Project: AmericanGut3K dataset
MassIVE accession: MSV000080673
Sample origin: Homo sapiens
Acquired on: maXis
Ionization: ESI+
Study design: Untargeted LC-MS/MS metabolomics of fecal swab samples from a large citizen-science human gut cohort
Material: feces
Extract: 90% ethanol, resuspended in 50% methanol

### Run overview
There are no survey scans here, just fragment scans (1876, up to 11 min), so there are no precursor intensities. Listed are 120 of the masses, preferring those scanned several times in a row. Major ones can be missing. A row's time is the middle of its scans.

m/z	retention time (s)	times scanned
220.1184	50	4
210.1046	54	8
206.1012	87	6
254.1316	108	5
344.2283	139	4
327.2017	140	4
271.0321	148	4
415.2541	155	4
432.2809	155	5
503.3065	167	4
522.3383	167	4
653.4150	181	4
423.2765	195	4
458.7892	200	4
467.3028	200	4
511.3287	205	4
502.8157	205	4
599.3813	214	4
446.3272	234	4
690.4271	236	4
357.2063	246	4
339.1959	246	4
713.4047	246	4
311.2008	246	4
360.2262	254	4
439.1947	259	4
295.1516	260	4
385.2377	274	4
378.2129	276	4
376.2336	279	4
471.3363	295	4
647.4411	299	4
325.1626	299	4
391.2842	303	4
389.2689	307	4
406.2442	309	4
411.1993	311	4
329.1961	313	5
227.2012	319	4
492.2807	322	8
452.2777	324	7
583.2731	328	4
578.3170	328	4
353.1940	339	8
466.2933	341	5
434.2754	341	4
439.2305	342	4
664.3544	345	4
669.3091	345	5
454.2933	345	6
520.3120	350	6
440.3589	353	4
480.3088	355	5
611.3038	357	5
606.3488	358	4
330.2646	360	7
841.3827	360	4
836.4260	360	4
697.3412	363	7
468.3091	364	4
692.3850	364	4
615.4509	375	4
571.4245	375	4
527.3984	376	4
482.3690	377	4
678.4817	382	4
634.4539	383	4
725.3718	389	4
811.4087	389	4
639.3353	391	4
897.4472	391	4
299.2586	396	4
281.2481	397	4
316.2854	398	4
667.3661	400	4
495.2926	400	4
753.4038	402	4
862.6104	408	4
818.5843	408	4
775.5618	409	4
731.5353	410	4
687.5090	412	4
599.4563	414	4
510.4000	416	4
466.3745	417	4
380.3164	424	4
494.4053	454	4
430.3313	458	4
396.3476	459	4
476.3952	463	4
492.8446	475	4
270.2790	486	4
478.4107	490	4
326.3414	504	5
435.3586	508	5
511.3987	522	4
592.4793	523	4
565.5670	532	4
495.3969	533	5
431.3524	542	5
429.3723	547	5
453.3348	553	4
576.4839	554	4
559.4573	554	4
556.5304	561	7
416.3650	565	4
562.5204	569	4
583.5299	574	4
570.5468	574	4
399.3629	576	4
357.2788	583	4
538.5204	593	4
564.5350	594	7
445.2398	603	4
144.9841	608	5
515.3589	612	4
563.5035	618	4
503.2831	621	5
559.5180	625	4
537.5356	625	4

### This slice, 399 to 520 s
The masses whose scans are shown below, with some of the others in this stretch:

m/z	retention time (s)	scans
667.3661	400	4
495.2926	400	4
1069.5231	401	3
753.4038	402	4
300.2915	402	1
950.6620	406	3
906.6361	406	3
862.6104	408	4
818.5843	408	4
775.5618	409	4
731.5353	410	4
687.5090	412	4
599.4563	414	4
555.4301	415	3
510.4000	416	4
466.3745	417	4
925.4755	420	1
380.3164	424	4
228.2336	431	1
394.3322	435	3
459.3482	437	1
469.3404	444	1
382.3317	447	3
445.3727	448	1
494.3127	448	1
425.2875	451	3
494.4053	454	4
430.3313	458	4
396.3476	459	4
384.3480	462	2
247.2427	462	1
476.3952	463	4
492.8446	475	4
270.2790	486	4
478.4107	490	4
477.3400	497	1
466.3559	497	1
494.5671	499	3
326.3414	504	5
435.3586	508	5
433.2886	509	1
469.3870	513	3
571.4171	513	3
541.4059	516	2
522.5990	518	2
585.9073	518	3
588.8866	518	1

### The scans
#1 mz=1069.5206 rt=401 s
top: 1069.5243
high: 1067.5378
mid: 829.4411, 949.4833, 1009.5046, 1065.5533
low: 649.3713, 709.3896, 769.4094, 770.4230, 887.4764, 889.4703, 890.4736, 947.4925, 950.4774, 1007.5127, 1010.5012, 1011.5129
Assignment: Best ion formula, uncertain: C51H82NaO22+.
Peak formulas, by exact mass: 649.3713 C37H54NaO8+; 947.4925 C48H76NaO17+ (loss of C3H6O5); 950.4774 C45H74O21+•; 1010.5012 C49H79NaO20+•; 1069.5243 C51H82NaO22+ (precursor)

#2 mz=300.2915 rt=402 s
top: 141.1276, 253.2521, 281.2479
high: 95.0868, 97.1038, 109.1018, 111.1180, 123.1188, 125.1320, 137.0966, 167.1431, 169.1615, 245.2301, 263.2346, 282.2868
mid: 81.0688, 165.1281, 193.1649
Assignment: The ion is C18H38NO2+. This scan alone may not settle the call.

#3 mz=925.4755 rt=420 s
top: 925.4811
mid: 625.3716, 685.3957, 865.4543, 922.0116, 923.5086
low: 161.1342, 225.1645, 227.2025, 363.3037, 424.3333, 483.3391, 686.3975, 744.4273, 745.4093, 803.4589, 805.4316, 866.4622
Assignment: Best ion formula, uncertain: C45H74NaO18+.

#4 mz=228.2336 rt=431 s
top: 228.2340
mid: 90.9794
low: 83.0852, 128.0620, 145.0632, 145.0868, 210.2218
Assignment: Best ion formula, uncertain: C14H30NO+. This scan alone may not settle the call.

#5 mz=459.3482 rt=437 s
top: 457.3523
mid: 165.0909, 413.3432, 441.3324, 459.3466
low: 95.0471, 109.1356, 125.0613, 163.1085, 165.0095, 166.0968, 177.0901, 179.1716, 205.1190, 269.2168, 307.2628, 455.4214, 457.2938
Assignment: Best ion formula, uncertain: C29H47O4+. Much of the strong signal is not assigned to this ion.

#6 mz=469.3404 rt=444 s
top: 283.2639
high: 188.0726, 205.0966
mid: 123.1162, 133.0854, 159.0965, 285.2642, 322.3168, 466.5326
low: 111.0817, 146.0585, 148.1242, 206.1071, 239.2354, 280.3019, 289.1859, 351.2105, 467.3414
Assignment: A weak lead: FA 18:1 amide of tryptophan, C29H44N2O3, [M+H]+. This scan alone may not settle the call.
Peak formulas, by exact mass: 123.1162 C9H15+; 205.0966 C11H13N2O2+; 283.2639 C18H35O2+ (loss of C11H10N2O)

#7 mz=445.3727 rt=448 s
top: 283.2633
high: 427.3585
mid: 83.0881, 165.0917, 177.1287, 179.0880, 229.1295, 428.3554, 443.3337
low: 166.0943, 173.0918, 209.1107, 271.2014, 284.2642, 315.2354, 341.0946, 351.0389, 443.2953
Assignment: Fragments with one fitting formula: 173.0918 C7H13N2O3+. Formula candidates: C26H53O3S+, score 0.12. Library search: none.

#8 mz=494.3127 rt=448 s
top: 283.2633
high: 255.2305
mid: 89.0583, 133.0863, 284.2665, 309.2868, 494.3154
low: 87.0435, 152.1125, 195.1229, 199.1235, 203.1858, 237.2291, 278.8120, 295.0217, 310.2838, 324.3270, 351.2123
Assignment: Fragments with one fitting formula: 87.0435 C4H7O2+. Formula: undetermined. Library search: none.

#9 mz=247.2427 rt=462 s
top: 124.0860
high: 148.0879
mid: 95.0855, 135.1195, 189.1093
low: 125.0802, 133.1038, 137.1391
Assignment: Best ion formula, uncertain: C18H31+. This scan alone may not settle the call. Much of the strong signal is not assigned to this ion.

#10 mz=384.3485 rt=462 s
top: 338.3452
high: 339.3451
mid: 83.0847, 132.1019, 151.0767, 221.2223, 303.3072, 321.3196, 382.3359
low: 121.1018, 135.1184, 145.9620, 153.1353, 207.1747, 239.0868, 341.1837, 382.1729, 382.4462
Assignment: The ion is C23H46NO3+. This scan alone may not settle the call.

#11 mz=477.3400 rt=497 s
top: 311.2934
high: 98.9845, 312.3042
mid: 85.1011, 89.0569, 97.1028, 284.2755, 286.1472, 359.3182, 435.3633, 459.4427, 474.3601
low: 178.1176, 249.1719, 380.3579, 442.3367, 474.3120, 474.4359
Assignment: Best ion formula, uncertain: C25H49O8+. This scan alone may not settle the call.

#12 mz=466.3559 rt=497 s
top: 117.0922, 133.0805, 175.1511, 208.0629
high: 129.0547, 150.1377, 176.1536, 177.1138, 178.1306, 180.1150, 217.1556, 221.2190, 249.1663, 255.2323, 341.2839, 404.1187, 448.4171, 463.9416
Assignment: Best ion formula, uncertain: C27H48NO5+. This scan alone may not settle the call.

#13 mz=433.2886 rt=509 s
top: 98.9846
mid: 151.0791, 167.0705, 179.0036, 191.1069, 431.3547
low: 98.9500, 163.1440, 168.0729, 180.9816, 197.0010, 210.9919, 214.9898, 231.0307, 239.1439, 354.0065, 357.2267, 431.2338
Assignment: Fragments with one fitting formula: 163.1440 C7H19N2O2+. Formula: undetermined. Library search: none.

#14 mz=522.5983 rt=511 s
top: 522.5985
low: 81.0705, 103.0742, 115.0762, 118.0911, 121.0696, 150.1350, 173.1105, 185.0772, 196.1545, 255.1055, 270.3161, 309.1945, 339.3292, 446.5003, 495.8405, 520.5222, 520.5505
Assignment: Best ion formula, uncertain: C36H76N+. This scan alone may not settle the call.

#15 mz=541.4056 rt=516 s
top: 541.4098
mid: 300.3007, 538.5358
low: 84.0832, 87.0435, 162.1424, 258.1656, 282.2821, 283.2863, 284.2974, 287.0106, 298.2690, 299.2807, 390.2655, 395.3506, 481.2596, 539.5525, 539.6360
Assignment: Fragments with one fitting formula: 87.0435 C4H7O2+. Formula: undetermined. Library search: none.

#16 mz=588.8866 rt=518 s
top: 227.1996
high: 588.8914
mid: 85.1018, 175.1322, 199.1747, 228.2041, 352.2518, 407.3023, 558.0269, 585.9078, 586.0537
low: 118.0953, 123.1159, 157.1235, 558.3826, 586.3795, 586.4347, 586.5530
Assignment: Fragments with one fitting formula: 85.1018 C6H13+. Formula: undetermined. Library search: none.

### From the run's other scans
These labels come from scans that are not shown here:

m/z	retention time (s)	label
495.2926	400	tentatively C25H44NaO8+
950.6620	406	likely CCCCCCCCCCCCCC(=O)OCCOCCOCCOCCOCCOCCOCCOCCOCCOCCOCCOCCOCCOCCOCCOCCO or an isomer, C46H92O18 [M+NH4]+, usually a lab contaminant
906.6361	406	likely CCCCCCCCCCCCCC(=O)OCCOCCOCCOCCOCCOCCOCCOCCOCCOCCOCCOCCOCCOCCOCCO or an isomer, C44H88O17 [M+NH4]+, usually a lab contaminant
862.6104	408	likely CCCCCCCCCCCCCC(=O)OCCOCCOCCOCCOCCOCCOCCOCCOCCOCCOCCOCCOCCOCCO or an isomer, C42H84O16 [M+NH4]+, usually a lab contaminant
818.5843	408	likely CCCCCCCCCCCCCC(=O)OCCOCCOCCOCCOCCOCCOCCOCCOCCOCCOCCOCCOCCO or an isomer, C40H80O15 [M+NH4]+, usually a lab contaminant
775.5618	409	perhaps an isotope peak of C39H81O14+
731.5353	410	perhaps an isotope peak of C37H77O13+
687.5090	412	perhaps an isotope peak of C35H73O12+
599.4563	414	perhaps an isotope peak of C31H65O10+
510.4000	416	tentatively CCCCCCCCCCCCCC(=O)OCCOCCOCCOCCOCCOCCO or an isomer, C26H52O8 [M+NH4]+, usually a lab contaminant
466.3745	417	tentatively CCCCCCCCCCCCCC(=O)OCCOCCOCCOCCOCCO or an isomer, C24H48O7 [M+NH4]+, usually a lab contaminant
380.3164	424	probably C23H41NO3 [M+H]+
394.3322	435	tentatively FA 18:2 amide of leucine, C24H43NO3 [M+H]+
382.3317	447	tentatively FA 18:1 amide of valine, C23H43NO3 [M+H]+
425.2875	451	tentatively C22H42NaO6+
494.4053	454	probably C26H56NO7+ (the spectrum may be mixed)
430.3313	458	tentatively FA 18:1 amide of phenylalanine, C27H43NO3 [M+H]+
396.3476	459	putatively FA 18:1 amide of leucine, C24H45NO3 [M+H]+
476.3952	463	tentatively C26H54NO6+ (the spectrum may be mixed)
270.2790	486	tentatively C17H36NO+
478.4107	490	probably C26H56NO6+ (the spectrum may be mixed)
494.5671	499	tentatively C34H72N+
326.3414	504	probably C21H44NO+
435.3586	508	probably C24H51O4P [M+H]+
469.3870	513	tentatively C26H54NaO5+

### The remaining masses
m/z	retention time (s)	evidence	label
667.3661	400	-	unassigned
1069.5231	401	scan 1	tentatively C51H82NaO22+
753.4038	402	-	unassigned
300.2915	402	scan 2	probably C18H38NO2+
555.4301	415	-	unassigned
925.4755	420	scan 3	tentatively C45H74NaO18+
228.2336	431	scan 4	tentatively C14H30NO+
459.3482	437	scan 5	tentatively C29H47O4+ (the spectrum may be mixed)
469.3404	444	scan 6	tentatively FA 18:1 amide of tryptophan, C29H44N2O3 [M+H]+
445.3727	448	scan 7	unassigned
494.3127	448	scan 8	unassigned
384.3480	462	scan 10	probably C23H46NO3+
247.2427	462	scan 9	tentatively C18H31+ (the spectrum may be mixed)
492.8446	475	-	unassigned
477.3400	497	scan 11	tentatively C25H49O8+
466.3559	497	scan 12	tentatively C27H48NO5+
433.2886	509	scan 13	unassigned
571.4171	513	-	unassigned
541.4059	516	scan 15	unassigned
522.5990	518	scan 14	tentatively C36H76N+
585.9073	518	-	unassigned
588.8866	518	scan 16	unassigned